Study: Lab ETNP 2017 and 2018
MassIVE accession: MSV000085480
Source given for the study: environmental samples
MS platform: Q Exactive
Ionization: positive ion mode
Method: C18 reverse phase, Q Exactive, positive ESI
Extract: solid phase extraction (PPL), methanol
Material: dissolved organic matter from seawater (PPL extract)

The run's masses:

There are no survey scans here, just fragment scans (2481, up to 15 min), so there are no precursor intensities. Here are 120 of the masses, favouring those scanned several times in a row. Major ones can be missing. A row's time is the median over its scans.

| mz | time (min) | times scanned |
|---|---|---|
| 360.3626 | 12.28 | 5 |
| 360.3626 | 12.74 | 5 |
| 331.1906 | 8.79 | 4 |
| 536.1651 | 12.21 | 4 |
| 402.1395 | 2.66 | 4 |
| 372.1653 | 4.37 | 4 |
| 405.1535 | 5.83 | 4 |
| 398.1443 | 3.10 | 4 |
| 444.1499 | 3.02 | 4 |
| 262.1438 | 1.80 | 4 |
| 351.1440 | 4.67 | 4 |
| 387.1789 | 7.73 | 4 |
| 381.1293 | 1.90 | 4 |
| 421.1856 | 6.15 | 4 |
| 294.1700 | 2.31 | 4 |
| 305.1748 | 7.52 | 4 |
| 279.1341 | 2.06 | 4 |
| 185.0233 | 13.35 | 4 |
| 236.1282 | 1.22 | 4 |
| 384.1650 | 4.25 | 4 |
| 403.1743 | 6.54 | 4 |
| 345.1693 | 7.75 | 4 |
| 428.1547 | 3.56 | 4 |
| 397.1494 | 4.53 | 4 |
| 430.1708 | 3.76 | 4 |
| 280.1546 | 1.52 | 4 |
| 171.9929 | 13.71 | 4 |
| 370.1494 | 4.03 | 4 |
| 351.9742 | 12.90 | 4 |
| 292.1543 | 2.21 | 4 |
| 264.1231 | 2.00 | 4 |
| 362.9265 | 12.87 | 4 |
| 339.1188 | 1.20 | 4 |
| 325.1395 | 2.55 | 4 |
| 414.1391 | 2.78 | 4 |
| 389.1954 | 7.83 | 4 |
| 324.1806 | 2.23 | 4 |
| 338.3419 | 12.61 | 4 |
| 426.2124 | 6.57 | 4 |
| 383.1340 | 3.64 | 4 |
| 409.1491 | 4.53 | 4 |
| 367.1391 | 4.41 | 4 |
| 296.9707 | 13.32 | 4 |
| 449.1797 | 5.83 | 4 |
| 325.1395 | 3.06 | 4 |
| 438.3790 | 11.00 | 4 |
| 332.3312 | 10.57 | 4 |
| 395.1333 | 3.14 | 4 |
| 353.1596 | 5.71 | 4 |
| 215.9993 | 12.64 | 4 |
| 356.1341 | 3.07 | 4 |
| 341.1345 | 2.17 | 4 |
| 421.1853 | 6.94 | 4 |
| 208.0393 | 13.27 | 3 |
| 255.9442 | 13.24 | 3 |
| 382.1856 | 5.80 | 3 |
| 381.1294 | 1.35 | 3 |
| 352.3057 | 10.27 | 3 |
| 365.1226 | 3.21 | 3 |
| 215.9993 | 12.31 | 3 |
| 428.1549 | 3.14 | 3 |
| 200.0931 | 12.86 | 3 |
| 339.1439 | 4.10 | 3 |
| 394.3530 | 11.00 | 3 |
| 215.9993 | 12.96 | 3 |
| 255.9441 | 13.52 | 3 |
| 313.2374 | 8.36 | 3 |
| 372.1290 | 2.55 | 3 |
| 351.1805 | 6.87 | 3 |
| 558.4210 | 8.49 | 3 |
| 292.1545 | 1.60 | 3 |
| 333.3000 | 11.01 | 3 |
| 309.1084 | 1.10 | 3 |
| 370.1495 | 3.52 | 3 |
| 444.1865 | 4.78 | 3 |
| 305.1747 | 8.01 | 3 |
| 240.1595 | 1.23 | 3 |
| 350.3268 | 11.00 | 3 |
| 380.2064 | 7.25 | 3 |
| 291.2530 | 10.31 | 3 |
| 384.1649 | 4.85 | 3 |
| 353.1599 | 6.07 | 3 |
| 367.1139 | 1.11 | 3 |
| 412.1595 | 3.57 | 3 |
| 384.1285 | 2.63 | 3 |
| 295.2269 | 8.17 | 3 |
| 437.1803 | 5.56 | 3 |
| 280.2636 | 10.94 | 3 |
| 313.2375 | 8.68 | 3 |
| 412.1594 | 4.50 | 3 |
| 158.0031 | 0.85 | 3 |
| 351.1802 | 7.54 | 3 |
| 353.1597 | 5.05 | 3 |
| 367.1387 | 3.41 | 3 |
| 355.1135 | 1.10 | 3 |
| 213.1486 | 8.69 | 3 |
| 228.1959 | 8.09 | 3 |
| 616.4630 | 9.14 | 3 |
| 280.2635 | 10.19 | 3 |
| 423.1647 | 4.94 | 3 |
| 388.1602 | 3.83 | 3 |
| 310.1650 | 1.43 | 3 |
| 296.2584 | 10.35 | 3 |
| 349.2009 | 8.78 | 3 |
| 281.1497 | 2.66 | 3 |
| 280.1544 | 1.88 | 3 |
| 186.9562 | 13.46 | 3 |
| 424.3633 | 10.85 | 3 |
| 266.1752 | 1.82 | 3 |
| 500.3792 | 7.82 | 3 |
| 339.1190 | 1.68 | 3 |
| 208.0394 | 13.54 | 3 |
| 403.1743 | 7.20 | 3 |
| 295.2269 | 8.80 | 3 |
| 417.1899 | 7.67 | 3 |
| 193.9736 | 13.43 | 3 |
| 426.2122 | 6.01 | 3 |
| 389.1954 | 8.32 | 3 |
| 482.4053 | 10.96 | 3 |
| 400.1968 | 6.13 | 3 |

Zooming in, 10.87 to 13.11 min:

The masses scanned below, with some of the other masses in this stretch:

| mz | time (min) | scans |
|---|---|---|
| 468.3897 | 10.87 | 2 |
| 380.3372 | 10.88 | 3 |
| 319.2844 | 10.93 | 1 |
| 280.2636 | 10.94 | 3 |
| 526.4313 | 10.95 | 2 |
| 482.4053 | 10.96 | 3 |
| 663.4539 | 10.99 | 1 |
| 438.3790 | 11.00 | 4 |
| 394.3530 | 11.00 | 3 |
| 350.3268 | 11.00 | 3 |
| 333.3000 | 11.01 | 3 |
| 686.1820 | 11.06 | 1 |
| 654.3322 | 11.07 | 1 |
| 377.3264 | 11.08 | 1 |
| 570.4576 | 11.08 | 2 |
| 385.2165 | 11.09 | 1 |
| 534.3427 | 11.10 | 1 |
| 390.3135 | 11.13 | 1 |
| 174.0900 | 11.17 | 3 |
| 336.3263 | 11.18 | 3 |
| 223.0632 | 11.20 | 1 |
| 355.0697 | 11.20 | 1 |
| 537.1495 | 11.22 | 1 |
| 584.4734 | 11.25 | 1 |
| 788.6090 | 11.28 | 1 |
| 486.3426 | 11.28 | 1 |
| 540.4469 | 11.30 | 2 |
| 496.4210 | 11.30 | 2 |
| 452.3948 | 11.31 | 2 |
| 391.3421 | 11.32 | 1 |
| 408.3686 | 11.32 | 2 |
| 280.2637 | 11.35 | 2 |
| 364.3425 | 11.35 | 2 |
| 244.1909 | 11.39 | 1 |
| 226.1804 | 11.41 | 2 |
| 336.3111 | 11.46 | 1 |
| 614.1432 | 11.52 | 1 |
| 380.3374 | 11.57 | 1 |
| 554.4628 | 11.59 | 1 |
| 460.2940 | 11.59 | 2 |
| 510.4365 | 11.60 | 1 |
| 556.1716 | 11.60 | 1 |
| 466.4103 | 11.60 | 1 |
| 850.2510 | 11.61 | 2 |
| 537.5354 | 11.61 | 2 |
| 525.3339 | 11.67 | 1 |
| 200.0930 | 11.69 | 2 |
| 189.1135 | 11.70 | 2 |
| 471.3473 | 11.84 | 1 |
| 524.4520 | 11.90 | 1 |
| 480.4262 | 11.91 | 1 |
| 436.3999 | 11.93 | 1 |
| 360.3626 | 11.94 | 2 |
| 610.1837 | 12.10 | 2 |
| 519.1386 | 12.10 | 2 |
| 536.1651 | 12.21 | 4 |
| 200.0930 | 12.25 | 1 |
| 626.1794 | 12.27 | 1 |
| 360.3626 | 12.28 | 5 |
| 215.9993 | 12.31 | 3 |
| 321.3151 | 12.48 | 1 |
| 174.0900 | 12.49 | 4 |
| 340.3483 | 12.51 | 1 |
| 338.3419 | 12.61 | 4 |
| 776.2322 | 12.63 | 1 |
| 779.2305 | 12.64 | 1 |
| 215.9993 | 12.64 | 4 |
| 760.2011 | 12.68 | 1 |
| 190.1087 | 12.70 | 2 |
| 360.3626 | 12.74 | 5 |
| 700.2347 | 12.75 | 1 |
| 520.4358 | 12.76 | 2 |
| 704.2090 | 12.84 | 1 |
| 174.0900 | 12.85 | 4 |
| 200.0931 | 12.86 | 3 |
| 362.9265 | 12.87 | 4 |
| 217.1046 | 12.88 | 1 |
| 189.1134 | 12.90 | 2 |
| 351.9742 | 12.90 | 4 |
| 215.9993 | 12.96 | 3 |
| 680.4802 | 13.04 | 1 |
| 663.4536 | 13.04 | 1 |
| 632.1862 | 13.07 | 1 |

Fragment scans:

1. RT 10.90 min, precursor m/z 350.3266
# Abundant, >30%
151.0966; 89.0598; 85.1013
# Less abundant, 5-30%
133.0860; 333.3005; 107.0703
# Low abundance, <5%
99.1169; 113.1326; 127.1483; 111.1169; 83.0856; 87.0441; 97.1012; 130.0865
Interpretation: [M+NH4]+ of C19H40O4; a weak lead is 2-[2-(2-tridecoxyethoxy)ethoxy]ethanol, CCCCCCCCCCCCCOCCOCCOCCO or something close to it. Likely class: Organooxygen compounds.
Peak formulas, by exact mass:
  85.1013 C6H13+
  99.1169 C7H15+
  107.0703 C4H11O3+
  151.0966 C6H15O4+ loss of C13H29N
  333.3005 C19H41O4+ loss of NH3

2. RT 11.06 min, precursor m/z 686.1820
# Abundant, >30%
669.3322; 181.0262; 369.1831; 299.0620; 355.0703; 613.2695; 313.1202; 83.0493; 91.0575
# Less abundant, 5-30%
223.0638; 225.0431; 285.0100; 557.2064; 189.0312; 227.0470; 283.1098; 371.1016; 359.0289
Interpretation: Reads as siloxane background ion. A better scan would help confirm this.

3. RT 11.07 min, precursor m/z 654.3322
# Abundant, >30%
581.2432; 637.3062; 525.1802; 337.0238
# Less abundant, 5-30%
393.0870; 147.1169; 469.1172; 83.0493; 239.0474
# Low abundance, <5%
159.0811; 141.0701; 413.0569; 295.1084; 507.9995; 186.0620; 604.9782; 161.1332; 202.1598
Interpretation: [M+NH4]+ of C33H50O8P2; best candidate, uncertain: CC(C)(C)c1ccc(OP2(=O)OCC3(CO2)COP(=O)(Oc2ccc(C(C)(C)C)cc2C(C)(C)C)OC3)c(C(C)(C)C)c1. Likely class: Organic phosphoric acids and derivatives.
Chance of each structure for C33H50O8P2 [M+NH4]+:
  0.66 CC(C)(C)c1ccc(OP2(=O)OCC3(CO2)COP(=O)(Oc2ccc(C(C)(C)C)cc2C(C)(C)C)OC3)c(C(C)(C)C)c1
  0.34 none of these
Peak formulas, by exact mass:
  83.0493 C5H7O+
  147.1169 C11H15+
  239.0474 C11H12O4P+
  337.0238 C11H15O8P2+
  393.0870 C15H23O8P2+
  469.1172 C21H27O8P2+ loss of C12H27N
  525.1802 C25H35O8P2+ loss of C8H19N
  581.2432 C29H43O8P2+ loss of C4H11N
  637.3062 C33H51O8P2+ loss of NH3

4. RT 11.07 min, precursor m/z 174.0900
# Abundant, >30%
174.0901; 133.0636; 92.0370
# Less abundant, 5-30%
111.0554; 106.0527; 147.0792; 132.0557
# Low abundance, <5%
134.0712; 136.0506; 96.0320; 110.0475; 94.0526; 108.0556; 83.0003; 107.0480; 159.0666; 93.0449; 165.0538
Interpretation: Mass differences fit HCN to 147.0792. By mass alone: 134.0712 C7H8N3+, 132.0557 C7H6N3+. No formula scored well. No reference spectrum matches.

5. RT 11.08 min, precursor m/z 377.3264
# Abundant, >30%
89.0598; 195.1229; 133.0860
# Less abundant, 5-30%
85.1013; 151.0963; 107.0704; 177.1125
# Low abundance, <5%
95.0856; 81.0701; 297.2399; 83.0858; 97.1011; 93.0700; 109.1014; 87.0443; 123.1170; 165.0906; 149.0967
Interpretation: [M+H]+ of C21H44O5; a weak lead is 2-[2-[2-(2-tridecoxyethoxy)ethoxy]ethoxy]ethanol, CCCCCCCCCCCCCOCCOCCOCCOCCO or something close to it. Likely class: Organooxygen compounds.
Peak formulas, by exact mass:
  85.1013 C6H13+
  95.0856 C7H11+
  107.0704 C4H11O3+
  151.0963 C6H15O4+
  195.1229 C8H19O5+ loss of C13H26

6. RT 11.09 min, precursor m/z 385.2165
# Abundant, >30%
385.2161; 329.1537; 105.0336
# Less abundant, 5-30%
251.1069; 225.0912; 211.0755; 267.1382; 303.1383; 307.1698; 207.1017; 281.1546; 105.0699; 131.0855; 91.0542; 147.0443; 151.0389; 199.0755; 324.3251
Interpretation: Mass differences fit C4H8 to 329.1537, C6H6 to 307.1698. Candidate ion formulas, none certain: C27H29O2+, score 0.67. Assuming C27H29O2+: assigned ions: 329.1537 C23H21O2+, 307.1698 C21H23O2+, 303.1383 C21H19O2+, 281.1546 C19H21O2+, 267.1382 C18H19O2+, 251.1069 C17H15O2+, 225.0912 C15H13O2+, 211.0755 C14H11O2+, 199.0755 C13H11O2+, 147.0443 C9H7O2+, 131.0855 C10H11+, 105.0699 C8H9+, 105.0336 C7H5O+, 91.0542 C7H7+. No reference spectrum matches.

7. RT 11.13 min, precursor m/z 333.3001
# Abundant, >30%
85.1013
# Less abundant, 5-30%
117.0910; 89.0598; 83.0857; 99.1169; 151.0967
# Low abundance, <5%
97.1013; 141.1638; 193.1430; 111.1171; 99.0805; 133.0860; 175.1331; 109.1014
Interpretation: This mass peaks at the same time as that of scan 1, and the two masses fit one molecule, C19H40O4, as [M+NH4]+ there and [M+H]+ here. So this ion is probably C19H41O4+.
Chance of each structure for C19H40O4 [M+H]+:
  0.26 1-[1-(1-decoxypropan-2-yloxy)propan-2-yloxy]propan-2-ol, CCCCCCCCCCOCC(C)OCC(C)OCC(C)O
  0.11 2-[2-(2-tridecoxyethoxy)ethoxy]ethanol, CCCCCCCCCCCCCOCCOCCOCCO
  0.03 CC(CO)OCC(C)OCC(C)OC(C)(C)C(C)CC(C)(C)C
  0.60 none of these
Peak formulas, by exact mass:
  83.0857 C6H11+
  85.1013 C6H13+
  97.1013 C7H13+
  99.1169 C7H15+
  117.0910 C6H13O2+
  141.1638 C10H21+ loss of C9H20O4
  151.0967 C6H15O4+ loss of C13H26

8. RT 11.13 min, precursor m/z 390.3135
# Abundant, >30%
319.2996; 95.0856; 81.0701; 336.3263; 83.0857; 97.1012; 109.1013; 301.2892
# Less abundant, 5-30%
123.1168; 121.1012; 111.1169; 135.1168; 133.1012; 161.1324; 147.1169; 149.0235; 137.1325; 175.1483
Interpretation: By mass alone: 161.1324 C12H17+, 147.1169 C11H15+, 137.1325 C10H17+, 135.1168 C10H15+, 133.1012 C10H13+, 123.1168 C9H15+, 121.1012 C9H13+, 111.1169 C8H15+, 109.1013 C8H13+, 97.1012 C7H13+, 95.0856 C7H11+, 83.0857 C6H11+, 81.0701 C6H9+. No formula scored well. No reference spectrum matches.

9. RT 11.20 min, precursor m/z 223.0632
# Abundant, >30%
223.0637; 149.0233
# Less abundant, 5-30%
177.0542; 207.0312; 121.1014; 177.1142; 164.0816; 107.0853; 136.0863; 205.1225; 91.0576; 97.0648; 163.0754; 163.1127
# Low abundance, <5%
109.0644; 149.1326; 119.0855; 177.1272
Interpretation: By mass alone: 164.0816 C8H10N3O+, 119.0855 C9H11+, 109.0644 C7H9O+, 107.0853 C8H11+, 97.0648 C6H9O+. No formula scored well. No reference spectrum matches.

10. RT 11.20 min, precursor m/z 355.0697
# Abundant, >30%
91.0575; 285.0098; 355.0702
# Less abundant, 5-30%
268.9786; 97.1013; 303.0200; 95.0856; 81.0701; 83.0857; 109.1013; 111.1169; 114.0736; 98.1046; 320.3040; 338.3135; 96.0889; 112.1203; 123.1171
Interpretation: By mass alone: 123.1171 C9H15+, 111.1169 C8H15+, 109.1013 C8H13+, 97.1013 C7H13+, 95.0856 C7H11+, 83.0857 C6H11+, 81.0701 C6H9+. No formula scored well. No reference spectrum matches.

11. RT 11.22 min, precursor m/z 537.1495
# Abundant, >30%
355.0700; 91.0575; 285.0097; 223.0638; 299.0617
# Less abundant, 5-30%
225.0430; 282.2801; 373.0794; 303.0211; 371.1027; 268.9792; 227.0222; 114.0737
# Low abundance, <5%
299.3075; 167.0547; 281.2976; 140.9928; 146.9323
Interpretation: Reads as siloxane background ion.

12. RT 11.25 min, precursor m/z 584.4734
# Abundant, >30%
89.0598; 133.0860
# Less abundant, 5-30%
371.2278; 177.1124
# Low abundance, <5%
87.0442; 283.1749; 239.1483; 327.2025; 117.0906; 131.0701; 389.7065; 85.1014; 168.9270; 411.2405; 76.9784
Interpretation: [M+NH4]+ of C30H62O9; a weak lead is CCCCCCCCCCCCCCOCCOCCOCCOCCOCCOCCOCCOCCO or something close to it. Likely class: Organooxygen compounds.
Peak formulas, by exact mass:
  87.0442 C4H7O2+
  89.0598 C4H9O2+
  133.0860 C6H13O3+
  177.1124 C8H17O4+
  371.2278 C16H35O9+

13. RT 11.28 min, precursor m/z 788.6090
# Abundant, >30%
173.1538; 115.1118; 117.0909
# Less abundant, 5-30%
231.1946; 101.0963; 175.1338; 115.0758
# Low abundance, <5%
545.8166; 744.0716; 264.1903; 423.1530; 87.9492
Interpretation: Likely formula C40H82O13 ([M+NH4]+, ion C40H86NO13+). Likely class: Organooxygen compounds.
Chance of each structure for C40H82O13 [M+NH4]+:
  0.49 CCCCOCC(C)OCC(C)OCC(C)OCC(C)OCC(C)OCC(C)OCC(C)OCC(C)OCC(C)OCC(C)OCC(C)OCC(C)O
  0.15 CCCCOC(C)COC(C)COC(C)COC(C)COC(C)COC(C)COC(C)COC(C)COC(C)COC(C)COC(C)COC(C)CO
  0.36 none of these
Peak formulas, by exact mass:
  101.0963 C6H13O+
  115.0758 C6H11O2+
  115.1118 C7H15O+
  117.0909 C6H13O2+
  173.1538 C10H21O2+
  175.1338 C9H19O3+

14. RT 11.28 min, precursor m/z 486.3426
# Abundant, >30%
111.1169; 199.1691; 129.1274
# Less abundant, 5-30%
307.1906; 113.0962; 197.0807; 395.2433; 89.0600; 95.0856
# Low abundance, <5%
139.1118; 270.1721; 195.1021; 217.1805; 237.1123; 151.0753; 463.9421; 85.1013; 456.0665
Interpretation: Candidate ion formulas, none certain: C26H48NO7+, score 0.56. Assuming C26H48NO7+: assigned product ions: 199.1691 C12H23O2+, 197.0807 C10H13O4+, 129.1274 C8H17O+, 113.0962 C7H13O+, 111.1169 C8H15+, 95.0856 C7H11+. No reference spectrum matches.

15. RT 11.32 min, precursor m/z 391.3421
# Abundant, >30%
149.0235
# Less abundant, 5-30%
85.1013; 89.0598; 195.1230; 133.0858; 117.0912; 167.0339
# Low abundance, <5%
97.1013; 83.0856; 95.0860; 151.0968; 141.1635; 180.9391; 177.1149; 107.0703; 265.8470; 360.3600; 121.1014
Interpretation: The ion is C22H47O5+.

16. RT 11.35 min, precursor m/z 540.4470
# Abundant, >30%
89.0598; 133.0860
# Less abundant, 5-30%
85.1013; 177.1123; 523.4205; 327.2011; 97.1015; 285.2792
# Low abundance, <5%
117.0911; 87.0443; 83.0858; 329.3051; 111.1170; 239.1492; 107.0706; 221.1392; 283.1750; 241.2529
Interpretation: [M+NH4]+ of C28H58O8; a weak lead is CCCCCCCCCCCCCCOCCOCCOCCOCCOCCOCCOCCO or something close to it. Likely class: Organooxygen compounds.
Peak formulas, by exact mass:
  85.1013 C6H13+
  97.1015 C7H13+
  117.0911 C6H13O2+
  285.2792 C18H37O2+
  327.2011 C14H31O8+
  523.4205 C28H59O8+ loss of NH3

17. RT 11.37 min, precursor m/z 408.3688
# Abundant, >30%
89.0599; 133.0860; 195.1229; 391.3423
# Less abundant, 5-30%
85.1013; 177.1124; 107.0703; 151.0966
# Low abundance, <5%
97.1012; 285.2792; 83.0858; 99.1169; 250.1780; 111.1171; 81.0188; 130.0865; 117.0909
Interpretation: [M+NH4]+ of C22H46O5; a weak lead is 2-[2-[2-(2-tetradecoxyethoxy)ethoxy]ethoxy]ethanol, CCCCCCCCCCCCCCOCCOCCOCCOCCO or something close to it. Likely class: Organooxygen compounds.
Peak formulas, by exact mass:
  85.1013 C6H13+
  107.0703 C4H11O3+
  151.0966 C6H15O4+
  195.1229 C8H19O5+
  391.3423 C22H47O5+ loss of NH3

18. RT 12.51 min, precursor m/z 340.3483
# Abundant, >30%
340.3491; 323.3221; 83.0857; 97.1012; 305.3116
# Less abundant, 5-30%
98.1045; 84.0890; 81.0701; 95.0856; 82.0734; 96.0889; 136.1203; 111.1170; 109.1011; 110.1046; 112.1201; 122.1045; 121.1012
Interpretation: Ion formula probably C22H44NO+. The selected precursor is its M+2 isotope peak.

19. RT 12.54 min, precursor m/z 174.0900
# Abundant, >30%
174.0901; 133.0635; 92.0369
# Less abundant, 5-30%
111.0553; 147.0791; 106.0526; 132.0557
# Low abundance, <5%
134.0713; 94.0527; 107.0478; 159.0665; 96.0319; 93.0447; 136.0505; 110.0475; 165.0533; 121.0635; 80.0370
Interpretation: Mass differences fit HCN to 147.0791. By mass alone: 132.0557 C7H6N3+. No formula scored well. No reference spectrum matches.

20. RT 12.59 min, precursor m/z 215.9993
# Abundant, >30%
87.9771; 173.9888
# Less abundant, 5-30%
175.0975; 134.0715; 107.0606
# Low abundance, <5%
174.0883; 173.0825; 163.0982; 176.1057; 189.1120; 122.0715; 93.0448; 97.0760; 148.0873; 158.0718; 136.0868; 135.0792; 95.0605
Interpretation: Mass differences fit C2H2O to 173.9888. No formula scored well. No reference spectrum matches.

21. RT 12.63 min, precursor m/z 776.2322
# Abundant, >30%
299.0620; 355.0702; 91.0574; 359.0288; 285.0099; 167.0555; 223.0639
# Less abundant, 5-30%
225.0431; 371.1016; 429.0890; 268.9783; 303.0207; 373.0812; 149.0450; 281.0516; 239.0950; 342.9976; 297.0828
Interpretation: Reads as siloxane background ion.

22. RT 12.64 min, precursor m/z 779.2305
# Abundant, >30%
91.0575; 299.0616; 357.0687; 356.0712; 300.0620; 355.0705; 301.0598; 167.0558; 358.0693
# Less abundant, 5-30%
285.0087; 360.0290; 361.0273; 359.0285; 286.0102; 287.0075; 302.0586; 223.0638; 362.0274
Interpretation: No formula scored well. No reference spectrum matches.

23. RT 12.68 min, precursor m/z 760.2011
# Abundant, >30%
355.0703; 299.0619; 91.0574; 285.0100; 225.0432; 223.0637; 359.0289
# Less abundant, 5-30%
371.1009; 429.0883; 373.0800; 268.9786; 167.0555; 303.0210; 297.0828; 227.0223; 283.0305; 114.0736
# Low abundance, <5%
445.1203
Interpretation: Reads as siloxane background ion.

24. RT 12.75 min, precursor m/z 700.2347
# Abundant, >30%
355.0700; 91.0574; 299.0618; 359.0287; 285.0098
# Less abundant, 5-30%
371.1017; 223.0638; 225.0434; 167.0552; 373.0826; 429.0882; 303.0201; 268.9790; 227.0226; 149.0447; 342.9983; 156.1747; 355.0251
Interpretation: Reads as siloxane background ion.

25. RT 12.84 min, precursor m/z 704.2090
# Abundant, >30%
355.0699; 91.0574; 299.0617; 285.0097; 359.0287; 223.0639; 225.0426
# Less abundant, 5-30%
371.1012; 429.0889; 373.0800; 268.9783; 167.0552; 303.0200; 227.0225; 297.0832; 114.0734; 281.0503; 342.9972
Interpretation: Reads as siloxane background ion.

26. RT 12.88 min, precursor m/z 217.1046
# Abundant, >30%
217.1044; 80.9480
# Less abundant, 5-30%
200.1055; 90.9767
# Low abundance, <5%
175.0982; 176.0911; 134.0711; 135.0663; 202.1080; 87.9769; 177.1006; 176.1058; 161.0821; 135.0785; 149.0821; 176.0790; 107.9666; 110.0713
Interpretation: By mass alone: 149.0821 C7H9N4+, 135.0663 C6H7N4+, 134.0711 C7H8N3+. No formula scored well. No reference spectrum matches.

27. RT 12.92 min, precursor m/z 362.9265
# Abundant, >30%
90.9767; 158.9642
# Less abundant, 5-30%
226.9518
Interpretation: Reads as salt cluster ion.

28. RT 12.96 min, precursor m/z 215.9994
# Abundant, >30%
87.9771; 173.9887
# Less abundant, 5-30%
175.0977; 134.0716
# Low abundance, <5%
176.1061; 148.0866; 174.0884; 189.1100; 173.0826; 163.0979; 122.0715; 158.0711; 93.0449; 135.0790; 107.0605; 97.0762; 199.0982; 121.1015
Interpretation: Reads as inorganic or metal-containing ion. A better scan would help confirm this.

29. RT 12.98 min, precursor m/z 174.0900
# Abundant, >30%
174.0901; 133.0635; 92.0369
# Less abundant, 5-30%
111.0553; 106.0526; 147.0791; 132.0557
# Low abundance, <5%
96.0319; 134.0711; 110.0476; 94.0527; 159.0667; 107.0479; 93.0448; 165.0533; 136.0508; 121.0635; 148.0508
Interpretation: Mass differences fit HCN to 147.0791. By mass alone: 132.0557 C7H6N3+. No formula scored well. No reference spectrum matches.

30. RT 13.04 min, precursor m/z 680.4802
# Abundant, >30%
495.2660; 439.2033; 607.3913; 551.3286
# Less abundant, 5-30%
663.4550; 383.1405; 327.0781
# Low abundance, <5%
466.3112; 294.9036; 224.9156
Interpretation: [M+NH4]+ of C42H63O4P, probably Tris(2,4-di-tert-butylphenyl)phosphate, CC(C)(C)c1ccc(OP(=O)(Oc2ccc(C(C)(C)C)cc2C(C)(C)C)Oc2ccc(C(C)(C)C)cc2C(C)(C)C)c(C(C)(C)C)c1. Likely class: Organic phosphoric acids and derivatives.
Chance of each structure for C42H63O4P [M+NH4]+:
  0.84 Tris(2,4-di-tert-butylphenyl)phosphate, CC(C)(C)c1ccc(OP(=O)(Oc2ccc(C(C)(C)C)cc2C(C)(C)C)Oc2ccc(C(C)(C)C)cc2C(C)(C)C)c(C(C)(C)C)c1
  0.16 none of these
Peak formulas, by exact mass:
  327.0781 C18H16O4P+
  383.1405 C22H24O4P+
  439.2033 C26H32O4P+
  495.2660 C30H40O4P+ loss of C12H27N
  551.3286 C34H48O4P+ loss of C8H19N
  607.3913 C38H56O4P+ loss of C4H11N
  663.4550 C42H64O4P+ loss of NH3

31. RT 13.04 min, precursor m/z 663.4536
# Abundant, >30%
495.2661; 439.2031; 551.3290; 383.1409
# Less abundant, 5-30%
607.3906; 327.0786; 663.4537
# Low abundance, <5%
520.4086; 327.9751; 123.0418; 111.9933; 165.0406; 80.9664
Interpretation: Comes out with scan 30, and the two masses fit one molecule, C42H63O4P, as [M+NH4]+ there and [M+H]+ here. Level 2: Tris(2,4-di-tert-butylphenyl)phosphate | C42H63O4P | [M+H]+ | CC(C)(C)c1ccc(OP(=O)(Oc2ccc(C(C)(C)C)cc2C(C)(C)C)Oc2ccc(C(C)(C)C)cc2C(C)(C)C)c(C(C)(C)C)c1. Belongs to Organic acids and derivatives / Organic phosphoric acids and derivatives.
Peak formulas, by exact mass:
  383.1409 C22H24O4P+
  439.2031 C26H32O4P+
  495.2661 C30H40O4P+ loss of C12H24
  551.3290 C34H48O4P+ loss of C8H16
  607.3906 C38H56O4P+ loss of C4H8
  663.4537 C42H64O4P+ precursor

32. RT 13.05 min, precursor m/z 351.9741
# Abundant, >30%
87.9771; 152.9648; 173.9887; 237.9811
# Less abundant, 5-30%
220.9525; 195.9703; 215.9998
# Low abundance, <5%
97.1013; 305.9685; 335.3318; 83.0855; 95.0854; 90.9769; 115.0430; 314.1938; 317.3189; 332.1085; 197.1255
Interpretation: Reads as inorganic or metal-containing ion.

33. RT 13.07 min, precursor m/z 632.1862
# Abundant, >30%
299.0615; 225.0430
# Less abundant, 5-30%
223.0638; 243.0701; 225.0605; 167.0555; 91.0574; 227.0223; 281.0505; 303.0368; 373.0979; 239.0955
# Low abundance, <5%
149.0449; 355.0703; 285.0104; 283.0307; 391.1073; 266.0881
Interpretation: Reads as siloxane background ion.

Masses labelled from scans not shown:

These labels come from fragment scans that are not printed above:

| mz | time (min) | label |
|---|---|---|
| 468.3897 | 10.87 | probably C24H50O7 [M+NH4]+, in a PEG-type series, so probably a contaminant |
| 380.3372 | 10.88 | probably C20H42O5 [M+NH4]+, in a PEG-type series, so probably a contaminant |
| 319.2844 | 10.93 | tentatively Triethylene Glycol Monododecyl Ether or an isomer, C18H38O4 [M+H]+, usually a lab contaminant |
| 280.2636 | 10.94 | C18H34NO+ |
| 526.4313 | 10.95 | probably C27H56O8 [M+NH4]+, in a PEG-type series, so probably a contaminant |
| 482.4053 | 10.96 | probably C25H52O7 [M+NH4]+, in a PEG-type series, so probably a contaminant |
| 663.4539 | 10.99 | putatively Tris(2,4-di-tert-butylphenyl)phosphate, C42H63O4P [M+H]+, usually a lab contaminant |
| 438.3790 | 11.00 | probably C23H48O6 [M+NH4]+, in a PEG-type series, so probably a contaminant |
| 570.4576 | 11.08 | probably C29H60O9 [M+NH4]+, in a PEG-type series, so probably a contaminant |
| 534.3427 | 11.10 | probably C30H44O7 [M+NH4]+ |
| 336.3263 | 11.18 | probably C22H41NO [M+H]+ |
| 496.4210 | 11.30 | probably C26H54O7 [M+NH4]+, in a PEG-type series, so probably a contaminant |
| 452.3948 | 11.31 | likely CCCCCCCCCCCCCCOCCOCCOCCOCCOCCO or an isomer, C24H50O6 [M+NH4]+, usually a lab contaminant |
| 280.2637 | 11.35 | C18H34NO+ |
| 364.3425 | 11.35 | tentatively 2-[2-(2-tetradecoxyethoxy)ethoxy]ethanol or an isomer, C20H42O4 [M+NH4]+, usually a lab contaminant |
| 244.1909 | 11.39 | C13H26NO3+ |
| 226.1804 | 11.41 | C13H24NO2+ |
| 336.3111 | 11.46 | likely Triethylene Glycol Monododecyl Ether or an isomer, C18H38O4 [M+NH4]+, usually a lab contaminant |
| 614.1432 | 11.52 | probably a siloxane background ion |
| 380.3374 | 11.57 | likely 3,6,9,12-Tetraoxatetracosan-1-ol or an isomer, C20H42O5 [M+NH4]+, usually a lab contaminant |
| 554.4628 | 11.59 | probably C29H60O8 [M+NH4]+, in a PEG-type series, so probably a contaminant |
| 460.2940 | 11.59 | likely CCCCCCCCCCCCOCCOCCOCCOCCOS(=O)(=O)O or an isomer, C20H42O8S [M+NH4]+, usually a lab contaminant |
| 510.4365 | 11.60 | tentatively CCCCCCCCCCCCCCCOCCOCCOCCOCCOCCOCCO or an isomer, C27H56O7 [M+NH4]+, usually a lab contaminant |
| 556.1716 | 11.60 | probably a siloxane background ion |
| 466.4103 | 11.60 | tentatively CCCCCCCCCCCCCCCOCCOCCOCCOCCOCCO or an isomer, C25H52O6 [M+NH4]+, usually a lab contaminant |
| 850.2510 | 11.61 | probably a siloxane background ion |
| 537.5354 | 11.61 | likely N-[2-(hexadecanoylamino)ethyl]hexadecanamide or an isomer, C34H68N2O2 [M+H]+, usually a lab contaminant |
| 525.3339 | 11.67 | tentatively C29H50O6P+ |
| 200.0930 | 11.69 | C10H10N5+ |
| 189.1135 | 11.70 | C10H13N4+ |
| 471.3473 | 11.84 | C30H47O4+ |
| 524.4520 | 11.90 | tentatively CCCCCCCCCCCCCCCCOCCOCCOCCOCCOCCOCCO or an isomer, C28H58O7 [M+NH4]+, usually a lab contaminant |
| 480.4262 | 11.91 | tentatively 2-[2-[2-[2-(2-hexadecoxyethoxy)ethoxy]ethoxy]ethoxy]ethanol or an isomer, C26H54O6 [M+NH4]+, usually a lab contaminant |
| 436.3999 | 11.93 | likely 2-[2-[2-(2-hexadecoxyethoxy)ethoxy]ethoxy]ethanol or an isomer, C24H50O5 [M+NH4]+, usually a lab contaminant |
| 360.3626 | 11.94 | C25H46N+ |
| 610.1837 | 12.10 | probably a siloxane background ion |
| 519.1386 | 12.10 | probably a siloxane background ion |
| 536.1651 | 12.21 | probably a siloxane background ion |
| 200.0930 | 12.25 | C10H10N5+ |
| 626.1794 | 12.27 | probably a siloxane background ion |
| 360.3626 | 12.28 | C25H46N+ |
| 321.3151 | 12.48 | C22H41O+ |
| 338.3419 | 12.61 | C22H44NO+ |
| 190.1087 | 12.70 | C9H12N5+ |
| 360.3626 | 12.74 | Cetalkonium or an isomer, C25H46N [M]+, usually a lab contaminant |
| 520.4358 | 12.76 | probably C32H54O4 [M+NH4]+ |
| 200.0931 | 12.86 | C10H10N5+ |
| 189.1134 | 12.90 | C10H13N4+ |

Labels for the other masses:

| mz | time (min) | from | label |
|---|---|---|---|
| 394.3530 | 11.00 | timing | probably [M+NH4]+ of the molecule that gives 377.3264 (C21H44O5), usually a lab contaminant |
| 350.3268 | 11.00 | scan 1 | tentatively 2-[2-(2-tridecoxyethoxy)ethoxy]ethanol or an isomer, C19H40O4 [M+NH4]+, usually a lab contaminant |
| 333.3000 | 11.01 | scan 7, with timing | probably [M+H]+ of the molecule that gives 350.3268 (tentatively 2-[2-(2-tridecoxyethoxy)ethoxy]ethanol or an isomer), usually a lab contaminant |
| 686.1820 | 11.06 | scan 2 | probably a siloxane background ion |
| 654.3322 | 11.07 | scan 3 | tentatively CC(C)(C)c1ccc(OP2(=O)OCC3(CO2)COP(=O)(Oc2ccc(C(C)(C)C)cc2C(C)(C)C)OC3)c(C(C)(C)C)c1, C33H50O8P2 [M+NH4]+, usually a lab contaminant |
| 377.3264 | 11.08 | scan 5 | tentatively 2-[2-[2-(2-tridecoxyethoxy)ethoxy]ethoxy]ethanol or an isomer, C21H44O5 [M+H]+, usually a lab contaminant |
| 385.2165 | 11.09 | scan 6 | unassigned |
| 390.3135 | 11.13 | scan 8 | unassigned |
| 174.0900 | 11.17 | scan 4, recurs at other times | unassigned (perhaps background, or a peak's tail) |
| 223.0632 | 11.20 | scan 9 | unassigned |
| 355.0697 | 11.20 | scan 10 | unassigned |
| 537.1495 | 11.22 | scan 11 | probably a siloxane background ion |
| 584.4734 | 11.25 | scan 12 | tentatively CCCCCCCCCCCCCCOCCOCCOCCOCCOCCOCCOCCOCCO or an isomer, C30H62O9 [M+NH4]+, usually a lab contaminant |
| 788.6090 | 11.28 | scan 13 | probably C40H82O13 [M+NH4]+ |
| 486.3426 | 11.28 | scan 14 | unassigned |
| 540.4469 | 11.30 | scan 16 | tentatively CCCCCCCCCCCCCCOCCOCCOCCOCCOCCOCCOCCO or an isomer, C28H58O8 [M+NH4]+, usually a lab contaminant |
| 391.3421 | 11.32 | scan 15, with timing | probably [M+H]+ of the molecule that gives 408.3686 (C22H46O5), usually a lab contaminant |
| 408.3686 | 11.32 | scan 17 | tentatively 2-[2-[2-(2-tetradecoxyethoxy)ethoxy]ethoxy]ethanol or an isomer, C22H46O5 [M+NH4]+, usually a lab contaminant |
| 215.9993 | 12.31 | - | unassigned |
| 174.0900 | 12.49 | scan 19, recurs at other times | unassigned (perhaps background, or a peak's tail) |
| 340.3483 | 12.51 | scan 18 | perhaps an isotope peak of C22H44NO+ |
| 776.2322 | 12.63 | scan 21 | probably a siloxane background ion |
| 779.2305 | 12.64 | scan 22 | unassigned |
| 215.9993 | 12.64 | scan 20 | unassigned |
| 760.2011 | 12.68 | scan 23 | probably a siloxane background ion |
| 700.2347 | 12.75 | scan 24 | probably a siloxane background ion |
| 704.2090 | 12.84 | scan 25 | probably a siloxane background ion |
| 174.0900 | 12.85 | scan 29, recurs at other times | unassigned (perhaps background, or a peak's tail) |
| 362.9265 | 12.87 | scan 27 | probably a salt cluster ion |
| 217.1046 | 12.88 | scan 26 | unassigned |
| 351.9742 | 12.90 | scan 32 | probably an inorganic or metal-containing ion |
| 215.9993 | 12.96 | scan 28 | probably an inorganic or metal-containing ion |
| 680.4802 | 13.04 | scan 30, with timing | probably [M+NH4]+ of the molecule that gives 663.4536 (putatively Tris(2,4-di-tert-butylphenyl)phosphate), usually a lab contaminant |
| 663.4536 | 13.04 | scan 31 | putatively Tris(2,4-di-tert-butylphenyl)phosphate, C42H63O4P [M+H]+, usually a lab contaminant |
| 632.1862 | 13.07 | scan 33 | probably a siloxane background ion |

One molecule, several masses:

- At 11.00 min, 2 masses probably come from one molecule, tentatively 2-[2-(2-tridecoxyethoxy)ethoxy]ethanol or an isomer (C19H40O4), usually a lab contaminant: 350.3268 [M+NH4]+ and 333.3000 [M+H]+.
- At 11.08 min, 2 masses probably come from one molecule, tentatively 2-[2-[2-(2-tridecoxyethoxy)ethoxy]ethoxy]ethanol or an isomer (C21H44O5), usually a lab contaminant: 377.3264 [M+H]+ and 394.3530 [M+NH4]+.
- At 11.32 min, 2 masses probably come from one molecule, tentatively 2-[2-[2-(2-tetradecoxyethoxy)ethoxy]ethoxy]ethanol or an isomer (C22H46O5), usually a lab contaminant: 408.3686 [M+NH4]+ and 391.3421 [M+H]+.
- At 13.04 min, 2 masses probably come from one molecule, putatively Tris(2,4-di-tert-butylphenyl)phosphate (C42H63O4P), usually a lab contaminant: 663.4536 [M+H]+ and 680.4802 [M+NH4]+.